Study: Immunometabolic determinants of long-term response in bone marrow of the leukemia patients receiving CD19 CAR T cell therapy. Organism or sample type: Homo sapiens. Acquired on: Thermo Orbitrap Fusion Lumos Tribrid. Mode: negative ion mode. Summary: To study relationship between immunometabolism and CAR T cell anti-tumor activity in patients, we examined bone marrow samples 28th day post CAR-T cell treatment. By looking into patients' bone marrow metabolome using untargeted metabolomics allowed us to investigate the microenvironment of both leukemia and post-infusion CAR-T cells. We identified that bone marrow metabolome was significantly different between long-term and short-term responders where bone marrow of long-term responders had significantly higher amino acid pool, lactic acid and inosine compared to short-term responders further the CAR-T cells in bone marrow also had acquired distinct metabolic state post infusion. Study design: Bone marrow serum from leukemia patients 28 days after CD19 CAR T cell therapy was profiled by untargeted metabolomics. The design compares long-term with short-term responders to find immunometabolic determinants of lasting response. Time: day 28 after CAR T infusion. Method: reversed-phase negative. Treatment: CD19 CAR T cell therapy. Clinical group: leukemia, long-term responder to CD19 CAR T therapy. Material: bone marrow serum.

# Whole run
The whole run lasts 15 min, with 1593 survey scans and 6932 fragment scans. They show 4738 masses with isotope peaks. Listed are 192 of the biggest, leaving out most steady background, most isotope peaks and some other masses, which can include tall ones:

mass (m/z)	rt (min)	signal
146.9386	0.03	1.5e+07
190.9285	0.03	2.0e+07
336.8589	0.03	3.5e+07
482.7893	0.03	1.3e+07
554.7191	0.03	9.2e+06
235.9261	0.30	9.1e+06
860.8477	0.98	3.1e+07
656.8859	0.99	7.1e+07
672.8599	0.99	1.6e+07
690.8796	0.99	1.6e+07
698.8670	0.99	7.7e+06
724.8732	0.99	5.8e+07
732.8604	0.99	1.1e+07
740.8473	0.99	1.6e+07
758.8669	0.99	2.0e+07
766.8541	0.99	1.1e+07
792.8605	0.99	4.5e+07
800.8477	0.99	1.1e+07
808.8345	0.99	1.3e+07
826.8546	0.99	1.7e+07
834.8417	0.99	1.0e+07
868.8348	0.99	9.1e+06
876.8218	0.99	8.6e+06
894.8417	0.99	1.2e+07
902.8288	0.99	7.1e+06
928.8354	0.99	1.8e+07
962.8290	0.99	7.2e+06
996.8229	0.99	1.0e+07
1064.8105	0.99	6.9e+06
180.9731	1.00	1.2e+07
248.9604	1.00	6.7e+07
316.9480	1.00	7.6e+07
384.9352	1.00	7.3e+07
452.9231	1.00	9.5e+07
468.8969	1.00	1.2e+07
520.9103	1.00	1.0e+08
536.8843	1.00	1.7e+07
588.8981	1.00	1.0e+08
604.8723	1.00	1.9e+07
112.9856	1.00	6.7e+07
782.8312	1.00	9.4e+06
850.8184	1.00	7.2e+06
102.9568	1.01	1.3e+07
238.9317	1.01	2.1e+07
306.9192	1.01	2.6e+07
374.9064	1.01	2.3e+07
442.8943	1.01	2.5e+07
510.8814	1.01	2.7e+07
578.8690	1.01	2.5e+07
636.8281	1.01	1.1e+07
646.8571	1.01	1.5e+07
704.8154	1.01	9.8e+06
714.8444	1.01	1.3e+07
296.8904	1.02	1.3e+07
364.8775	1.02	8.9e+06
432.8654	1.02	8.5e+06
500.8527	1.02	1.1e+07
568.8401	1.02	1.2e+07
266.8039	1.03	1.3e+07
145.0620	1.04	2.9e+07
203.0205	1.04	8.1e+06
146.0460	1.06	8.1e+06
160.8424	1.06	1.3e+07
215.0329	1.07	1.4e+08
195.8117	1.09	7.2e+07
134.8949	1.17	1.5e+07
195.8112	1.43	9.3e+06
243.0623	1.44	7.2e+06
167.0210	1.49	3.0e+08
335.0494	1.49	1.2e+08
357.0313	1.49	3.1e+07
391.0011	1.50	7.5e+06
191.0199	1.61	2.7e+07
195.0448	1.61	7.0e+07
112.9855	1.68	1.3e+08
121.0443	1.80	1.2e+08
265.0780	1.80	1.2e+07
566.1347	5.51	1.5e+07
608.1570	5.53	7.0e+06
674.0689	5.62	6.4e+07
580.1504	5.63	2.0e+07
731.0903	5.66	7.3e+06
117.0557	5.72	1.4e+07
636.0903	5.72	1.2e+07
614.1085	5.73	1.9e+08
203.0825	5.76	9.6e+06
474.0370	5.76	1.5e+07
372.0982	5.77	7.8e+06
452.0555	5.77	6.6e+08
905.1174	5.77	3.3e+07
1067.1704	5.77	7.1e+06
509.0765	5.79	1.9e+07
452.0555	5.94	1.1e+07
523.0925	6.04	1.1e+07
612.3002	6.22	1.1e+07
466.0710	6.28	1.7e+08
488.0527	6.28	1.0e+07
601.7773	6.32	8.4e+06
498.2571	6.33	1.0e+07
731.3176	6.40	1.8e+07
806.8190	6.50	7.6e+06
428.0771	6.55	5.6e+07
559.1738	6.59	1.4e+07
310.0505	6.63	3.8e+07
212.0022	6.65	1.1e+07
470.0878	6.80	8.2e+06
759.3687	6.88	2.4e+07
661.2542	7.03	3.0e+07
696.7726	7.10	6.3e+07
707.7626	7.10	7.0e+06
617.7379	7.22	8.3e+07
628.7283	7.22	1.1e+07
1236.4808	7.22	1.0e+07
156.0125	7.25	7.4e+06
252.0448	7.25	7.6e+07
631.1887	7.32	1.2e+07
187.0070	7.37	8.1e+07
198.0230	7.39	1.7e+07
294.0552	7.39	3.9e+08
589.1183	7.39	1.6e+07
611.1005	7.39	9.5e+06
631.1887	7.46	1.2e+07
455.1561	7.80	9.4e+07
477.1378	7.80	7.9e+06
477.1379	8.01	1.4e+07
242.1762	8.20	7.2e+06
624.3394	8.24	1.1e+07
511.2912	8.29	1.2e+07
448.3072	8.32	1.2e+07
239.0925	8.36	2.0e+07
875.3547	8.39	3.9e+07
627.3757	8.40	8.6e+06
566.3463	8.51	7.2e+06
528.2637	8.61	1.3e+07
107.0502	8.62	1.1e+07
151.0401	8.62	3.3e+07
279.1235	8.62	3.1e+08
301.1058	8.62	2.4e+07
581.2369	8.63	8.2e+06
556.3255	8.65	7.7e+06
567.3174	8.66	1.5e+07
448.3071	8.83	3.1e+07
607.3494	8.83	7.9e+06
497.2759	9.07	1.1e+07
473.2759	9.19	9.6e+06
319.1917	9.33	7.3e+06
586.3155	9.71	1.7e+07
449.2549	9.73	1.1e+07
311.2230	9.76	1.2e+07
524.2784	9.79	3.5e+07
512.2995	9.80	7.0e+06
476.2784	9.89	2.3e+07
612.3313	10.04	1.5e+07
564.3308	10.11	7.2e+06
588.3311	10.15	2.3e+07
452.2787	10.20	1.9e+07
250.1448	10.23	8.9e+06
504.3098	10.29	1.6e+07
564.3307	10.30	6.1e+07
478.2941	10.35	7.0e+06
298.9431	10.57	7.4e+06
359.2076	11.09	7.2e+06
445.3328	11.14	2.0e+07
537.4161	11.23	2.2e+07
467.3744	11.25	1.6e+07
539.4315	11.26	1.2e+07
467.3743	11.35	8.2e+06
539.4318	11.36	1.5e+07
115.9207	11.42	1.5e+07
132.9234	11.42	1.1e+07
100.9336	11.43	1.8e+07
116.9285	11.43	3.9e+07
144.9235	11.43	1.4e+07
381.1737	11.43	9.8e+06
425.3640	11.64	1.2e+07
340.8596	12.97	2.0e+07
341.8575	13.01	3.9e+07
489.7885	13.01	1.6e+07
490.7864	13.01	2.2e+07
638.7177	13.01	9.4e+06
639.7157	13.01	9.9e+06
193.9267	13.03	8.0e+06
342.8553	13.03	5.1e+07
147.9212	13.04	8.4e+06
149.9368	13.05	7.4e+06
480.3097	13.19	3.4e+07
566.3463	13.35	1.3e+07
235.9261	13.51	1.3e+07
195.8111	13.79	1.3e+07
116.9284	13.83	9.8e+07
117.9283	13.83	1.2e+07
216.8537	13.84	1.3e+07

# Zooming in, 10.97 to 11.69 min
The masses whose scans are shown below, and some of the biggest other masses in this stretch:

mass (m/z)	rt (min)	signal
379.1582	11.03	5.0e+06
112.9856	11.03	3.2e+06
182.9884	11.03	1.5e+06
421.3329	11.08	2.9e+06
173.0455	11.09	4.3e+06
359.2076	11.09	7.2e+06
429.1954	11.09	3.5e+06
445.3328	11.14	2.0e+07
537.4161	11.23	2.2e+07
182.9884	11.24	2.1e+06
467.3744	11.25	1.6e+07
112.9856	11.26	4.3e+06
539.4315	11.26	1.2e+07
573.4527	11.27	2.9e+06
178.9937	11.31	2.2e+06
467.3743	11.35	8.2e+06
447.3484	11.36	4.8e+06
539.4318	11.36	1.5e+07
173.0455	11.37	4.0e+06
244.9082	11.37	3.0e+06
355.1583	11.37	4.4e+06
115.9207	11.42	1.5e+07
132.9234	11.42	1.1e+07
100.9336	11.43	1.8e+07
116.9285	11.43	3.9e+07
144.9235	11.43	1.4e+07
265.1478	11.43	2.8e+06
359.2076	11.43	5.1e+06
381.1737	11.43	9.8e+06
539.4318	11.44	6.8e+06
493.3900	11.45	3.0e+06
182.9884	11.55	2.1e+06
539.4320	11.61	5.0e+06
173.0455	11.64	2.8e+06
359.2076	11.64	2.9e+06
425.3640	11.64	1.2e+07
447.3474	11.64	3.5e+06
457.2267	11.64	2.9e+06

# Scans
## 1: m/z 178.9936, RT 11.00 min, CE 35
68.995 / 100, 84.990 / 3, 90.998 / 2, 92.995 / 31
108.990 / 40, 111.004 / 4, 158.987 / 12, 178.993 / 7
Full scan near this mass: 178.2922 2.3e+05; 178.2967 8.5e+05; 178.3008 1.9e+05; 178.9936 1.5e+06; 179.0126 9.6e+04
The ion is C4HF6O-. Confidence 0.98.
Peak formulas, by exact mass:
- 68.995: CF3- (C3HF3O lost)
- 92.995: C3F3- (CHF3O lost)
- 108.990: C3F3O- (CHF3 lost)
- 158.987: C4F5O- (HF lost)
- 178.993: precursor

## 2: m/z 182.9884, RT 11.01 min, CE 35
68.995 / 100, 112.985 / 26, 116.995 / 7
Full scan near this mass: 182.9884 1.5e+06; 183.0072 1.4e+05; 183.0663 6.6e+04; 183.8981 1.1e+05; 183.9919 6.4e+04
The ion is C3HF6O2-. Confidence 0.92. Class: Organooxygen compounds.
Peak formulas, by exact mass:
- 68.995: CF3- (C2HF3O2 lost)
- 112.985: C2F3O2- (CHF3 lost)

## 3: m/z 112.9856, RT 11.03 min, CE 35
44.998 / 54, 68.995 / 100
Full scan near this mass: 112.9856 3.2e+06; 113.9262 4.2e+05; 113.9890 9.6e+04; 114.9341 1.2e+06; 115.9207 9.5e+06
The ion is C2F3O2-. Confidence 0.98. Class: Carboxylic acids and derivatives. Possibly formed in the source.
Peak formulas, by exact mass:
- 68.995: CF3- (CO2 lost)

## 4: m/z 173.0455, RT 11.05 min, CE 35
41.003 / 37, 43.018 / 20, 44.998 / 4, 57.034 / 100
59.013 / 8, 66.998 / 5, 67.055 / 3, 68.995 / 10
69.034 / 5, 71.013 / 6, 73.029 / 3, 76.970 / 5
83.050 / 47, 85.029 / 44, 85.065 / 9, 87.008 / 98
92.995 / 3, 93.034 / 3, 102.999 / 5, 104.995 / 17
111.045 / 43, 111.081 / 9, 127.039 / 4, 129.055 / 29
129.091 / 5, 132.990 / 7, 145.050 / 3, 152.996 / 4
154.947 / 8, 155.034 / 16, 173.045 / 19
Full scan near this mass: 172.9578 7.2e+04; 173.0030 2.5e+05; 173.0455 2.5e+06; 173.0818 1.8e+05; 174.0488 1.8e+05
The ion is C7H9O5-. Confidence 1.00.
Peak formulas, by exact mass:
- 41.003: C2HO- (C5H8O4 lost)
- 43.018: C2H3O- (C5H6O4 lost)
- 57.034: C3H5O- (C4H4O4 lost)
- 59.013: C2H3O2- (C5H6O3 lost)
- 69.034: C4H5O- (C3H4O4 lost)
- 71.013: C3H3O2- (C4H6O3 lost)
- 83.050: C5H7O- (C2H2O4 lost)
- 85.029: C4H5O2- (C3H4O3 lost)
- 85.065: C5H9O- (C2O4 lost)
- 87.008: C3H3O3- (C4H6O2 lost)
- 111.045: C6H7O2- (CH2O3 lost)
- 127.039: C6H7O3- (CH2O2 lost)
- 129.055: C6H9O3- (CO2 lost)
- 155.034: C7H7O4- (H2O lost)
- 173.045: precursor

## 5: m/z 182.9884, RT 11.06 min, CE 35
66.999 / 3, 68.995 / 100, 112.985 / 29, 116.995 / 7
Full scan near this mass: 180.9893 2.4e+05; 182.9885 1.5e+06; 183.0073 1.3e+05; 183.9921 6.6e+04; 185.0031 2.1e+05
The ion is C3HF6O2-. Confidence 0.92. Class: Organooxygen compounds.
Peak formulas, by exact mass:
- 68.995: CF3- (C2HF3O2 lost)
- 112.985: C2F3O2- (CHF3 lost)

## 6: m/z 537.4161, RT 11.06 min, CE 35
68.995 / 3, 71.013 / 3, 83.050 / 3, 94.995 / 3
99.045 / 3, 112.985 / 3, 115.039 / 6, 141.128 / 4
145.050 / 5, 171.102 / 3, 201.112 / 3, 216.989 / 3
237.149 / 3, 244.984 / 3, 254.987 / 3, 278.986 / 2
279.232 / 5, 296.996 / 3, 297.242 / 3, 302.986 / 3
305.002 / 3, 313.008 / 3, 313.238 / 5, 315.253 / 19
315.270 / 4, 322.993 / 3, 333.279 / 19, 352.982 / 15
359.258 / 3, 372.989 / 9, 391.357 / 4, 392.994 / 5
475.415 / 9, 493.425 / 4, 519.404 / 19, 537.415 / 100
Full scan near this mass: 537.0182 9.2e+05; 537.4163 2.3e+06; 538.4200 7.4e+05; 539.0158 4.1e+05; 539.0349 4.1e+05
Ion C32H57O6-, likely [M-H]- of C32H58O6; structure open. Confidence 0.75.
Peak formulas, by exact mass:
- 71.013: C3H3O2-
- 83.050: C5H7O-
- 99.045: C5H7O2-
- 115.039: C5H7O3-
- 141.128: C9H17O-
- 145.050: C6H9O4-
- 171.102: C9H15O3-
- 201.112: C10H17O4-
- 237.149: C14H21O3-
- 279.232: C18H31O2-
- 297.242: C18H33O3-
- 313.238: C18H33O4-
- 315.253: C18H35O4-
- 333.279: C22H37O2-
- 391.357: C26H47O2- (C6H10O4 lost)
- 493.425: C31H57O4- (CO2 lost)
- 519.404: C32H55O5- (H2O lost)
- 537.415: precursor

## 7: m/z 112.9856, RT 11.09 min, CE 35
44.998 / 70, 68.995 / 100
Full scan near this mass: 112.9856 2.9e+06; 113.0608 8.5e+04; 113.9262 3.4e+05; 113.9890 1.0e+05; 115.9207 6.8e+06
The ion is C2F3O2-. Confidence 0.98. Class: Carboxylic acids and derivatives. Possibly formed in the source.
Peak formulas, by exact mass:
- 68.995: CF3- (CO2 lost)

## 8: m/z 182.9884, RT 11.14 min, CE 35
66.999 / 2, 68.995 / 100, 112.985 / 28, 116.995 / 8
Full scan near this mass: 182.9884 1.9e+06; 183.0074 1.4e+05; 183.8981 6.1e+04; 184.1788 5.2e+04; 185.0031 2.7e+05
The ion is C3HF6O2-. Confidence 0.92. Class: Organooxygen compounds.
Peak formulas, by exact mass:
- 68.995: CF3- (C2HF3O2 lost)
- 112.985: C2F3O2- (CHF3 lost)

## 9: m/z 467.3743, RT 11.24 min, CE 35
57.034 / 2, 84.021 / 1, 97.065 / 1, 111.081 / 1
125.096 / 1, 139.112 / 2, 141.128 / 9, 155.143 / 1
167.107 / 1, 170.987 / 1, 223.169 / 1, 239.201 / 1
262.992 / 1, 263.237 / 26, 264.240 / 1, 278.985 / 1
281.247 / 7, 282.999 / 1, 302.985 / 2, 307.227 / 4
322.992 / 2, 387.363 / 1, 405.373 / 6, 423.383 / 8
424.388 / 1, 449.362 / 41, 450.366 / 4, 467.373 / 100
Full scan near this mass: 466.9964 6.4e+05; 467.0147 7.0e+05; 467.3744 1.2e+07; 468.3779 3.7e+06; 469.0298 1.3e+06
Ion C28H51O5-, likely [M-H]- of C28H52O5; structure open. Confidence 0.98.
Peak formulas, by exact mass:
- 57.034: C3H5O-
- 139.112: C9H15O-
- 141.128: C9H17O-
- 263.237: C18H31O-
- 281.247: C18H33O2- (C10H18O3 lost)
- 307.227: C19H31O3- (C9H20O2 lost)
- 405.373: C27H49O2- (CH2O3 lost)
- 423.383: C27H51O3- (CO2 lost)
- 449.362: C28H49O4- (H2O lost)
- 467.373: precursor

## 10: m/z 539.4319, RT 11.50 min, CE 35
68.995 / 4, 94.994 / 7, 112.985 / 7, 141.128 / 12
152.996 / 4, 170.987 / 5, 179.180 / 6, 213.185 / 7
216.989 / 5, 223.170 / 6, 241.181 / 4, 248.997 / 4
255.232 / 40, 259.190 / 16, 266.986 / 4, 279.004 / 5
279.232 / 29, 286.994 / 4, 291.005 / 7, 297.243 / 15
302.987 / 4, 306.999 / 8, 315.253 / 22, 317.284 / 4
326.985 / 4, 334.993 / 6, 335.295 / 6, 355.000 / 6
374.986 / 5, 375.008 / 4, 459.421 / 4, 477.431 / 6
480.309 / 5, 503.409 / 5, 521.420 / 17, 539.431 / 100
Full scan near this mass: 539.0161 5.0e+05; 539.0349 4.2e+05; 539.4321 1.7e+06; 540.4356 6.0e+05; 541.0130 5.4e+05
Ion C32H59O6-, likely [M-H]- of C32H60O6; structure open. Confidence 0.91.
Peak formulas, by exact mass:
- 141.128: C9H17O-
- 179.180: C13H23-
- 213.185: C13H25O2-
- 223.170: C14H23O2-
- 241.181: C14H25O3-
- 255.232: C16H31O2-
- 259.190: C14H27O4-
- 279.232: C18H31O2-
- 297.243: C18H33O3-
- 315.253: C18H35O4-
- 317.284: C22H37O-
- 503.409: C32H55O4- (2 H2O lost)
- 539.431: precursor

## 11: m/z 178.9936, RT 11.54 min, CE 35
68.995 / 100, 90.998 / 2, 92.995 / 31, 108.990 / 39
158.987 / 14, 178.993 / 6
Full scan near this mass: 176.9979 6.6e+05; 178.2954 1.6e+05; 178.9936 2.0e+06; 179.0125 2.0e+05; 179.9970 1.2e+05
The ion is C4HF6O-. Confidence 0.98.
Peak formulas, by exact mass:
- 68.995: CF3- (C3HF3O lost)
- 92.995: C3F3- (CHF3O lost)
- 108.990: C3F3O- (CHF3 lost)
- 158.987: C4F5O- (HF lost)
- 178.993: precursor

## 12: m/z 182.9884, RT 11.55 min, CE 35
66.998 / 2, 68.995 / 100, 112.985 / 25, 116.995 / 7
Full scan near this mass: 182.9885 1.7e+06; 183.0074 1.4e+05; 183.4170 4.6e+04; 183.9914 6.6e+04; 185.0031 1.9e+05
The ion is C3HF6O2-. Confidence 0.92. Class: Organooxygen compounds.
Peak formulas, by exact mass:
- 68.995: CF3- (C2HF3O2 lost)
- 112.985: C2F3O2- (CHF3 lost)

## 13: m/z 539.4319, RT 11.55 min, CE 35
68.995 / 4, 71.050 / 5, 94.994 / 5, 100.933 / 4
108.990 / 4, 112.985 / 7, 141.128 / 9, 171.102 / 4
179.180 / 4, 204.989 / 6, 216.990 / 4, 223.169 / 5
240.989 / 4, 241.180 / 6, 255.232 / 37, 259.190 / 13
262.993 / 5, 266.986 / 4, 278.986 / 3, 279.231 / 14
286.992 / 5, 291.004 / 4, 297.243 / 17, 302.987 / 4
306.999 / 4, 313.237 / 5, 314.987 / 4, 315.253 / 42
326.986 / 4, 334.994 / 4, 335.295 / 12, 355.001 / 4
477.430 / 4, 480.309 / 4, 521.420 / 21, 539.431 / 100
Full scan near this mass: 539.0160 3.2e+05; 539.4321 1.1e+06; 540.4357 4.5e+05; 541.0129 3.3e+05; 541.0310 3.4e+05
Ion C32H59O6-, likely [M-H]- of C32H60O6; structure open. Confidence 0.92.
Peak formulas, by exact mass:
- 71.050: C4H7O-
- 141.128: C9H17O-
- 171.102: C9H15O3-
- 179.180: C13H23-
- 223.169: C14H23O2-
- 241.180: C14H25O3-
- 255.232: C16H31O2-
- 259.190: C14H27O4-
- 279.231: C18H31O2-
- 297.243: C18H33O3-
- 313.237: C18H33O4-
- 315.253: C18H35O4-
- 335.295: C22H39O2-
- 477.430: C31H57O3- (CH2O3 lost)
- 521.420: C32H57O5- (H2O lost)
- 539.431: precursor

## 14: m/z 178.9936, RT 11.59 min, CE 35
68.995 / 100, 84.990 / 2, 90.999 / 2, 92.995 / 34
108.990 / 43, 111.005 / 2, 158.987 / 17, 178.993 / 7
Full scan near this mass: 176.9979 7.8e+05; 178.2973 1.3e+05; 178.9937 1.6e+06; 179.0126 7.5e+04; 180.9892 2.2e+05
The ion is C4HF6O-. Confidence 0.98.
Peak formulas, by exact mass:
- 68.995: CF3- (C3HF3O lost)
- 92.995: C3F3- (CHF3O lost)
- 108.990: C3F3O- (CHF3 lost)
- 158.987: C4F5O- (HF lost)
- 178.993: precursor

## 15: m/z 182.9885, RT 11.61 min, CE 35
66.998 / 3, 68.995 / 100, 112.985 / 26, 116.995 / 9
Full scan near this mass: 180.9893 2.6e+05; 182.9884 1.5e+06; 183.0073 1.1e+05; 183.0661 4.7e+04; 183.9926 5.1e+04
The ion is C3HF6O2-. Confidence 0.92. Class: Organooxygen compounds.
Peak formulas, by exact mass:
- 68.995: CF3- (C2HF3O2 lost)
- 112.985: C2F3O2- (CHF3 lost)

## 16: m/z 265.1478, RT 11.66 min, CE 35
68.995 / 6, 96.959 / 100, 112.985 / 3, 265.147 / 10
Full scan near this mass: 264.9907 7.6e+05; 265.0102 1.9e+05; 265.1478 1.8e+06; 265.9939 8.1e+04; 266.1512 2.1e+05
[M-H]- of C12H26O4S: Dodecyl sulfate, CCCCCCCCCCCCOS(=O)(=O)O, or an isomer much like it. Confidence 0.91. Class: Organic sulfuric acids and derivatives.
Peak formulas, by exact mass:
- 96.959: HO4S- (C12H24 lost)
- 265.147: precursor

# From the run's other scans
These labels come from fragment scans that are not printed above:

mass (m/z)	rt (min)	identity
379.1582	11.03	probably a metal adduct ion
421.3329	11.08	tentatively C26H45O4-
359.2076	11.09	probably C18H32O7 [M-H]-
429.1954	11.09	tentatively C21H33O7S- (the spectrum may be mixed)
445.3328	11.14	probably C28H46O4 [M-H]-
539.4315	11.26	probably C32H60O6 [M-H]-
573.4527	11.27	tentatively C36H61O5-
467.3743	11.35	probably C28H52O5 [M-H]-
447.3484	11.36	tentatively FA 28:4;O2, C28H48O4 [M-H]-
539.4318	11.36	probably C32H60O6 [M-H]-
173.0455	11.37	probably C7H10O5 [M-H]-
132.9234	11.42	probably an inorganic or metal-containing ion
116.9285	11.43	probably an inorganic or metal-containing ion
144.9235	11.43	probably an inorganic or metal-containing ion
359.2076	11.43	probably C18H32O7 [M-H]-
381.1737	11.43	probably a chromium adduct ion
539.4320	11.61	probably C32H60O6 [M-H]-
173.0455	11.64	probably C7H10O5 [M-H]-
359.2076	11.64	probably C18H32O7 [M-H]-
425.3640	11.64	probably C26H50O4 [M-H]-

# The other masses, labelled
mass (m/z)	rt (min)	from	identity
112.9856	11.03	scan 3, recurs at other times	C2F3O2- (perhaps background, or a peak's tail)
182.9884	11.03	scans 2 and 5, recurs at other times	C3HF6O2- (perhaps background, or a peak's tail)
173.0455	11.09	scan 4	C7H9O5-
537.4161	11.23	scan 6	probably C32H58O6 [M-H]-
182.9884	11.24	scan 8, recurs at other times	C3HF6O2- (perhaps background, or a peak's tail)
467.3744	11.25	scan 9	probably C28H52O5 [M-H]-
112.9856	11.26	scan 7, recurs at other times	C2F3O2- (perhaps background, or a peak's tail)
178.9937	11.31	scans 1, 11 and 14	C4HF6O-
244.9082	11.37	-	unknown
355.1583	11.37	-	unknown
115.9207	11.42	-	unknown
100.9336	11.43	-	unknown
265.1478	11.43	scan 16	Dodecyl sulfate or an isomer, C12H26O4S [M-H]-, usually a lab contaminant
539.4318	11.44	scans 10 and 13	probably C32H60O6 [M-H]-
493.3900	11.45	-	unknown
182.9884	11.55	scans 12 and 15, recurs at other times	C3HF6O2- (perhaps background, or a peak's tail)
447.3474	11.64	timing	probably [M+Na-2H]- of the molecule that gives 425.3640 (C26H50O4)
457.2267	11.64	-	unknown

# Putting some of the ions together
- At 11.64 min, 2 masses probably come from one molecule, C26H50O4: 425.3640 [M-H]- and 447.3474 [M+Na-2H]-.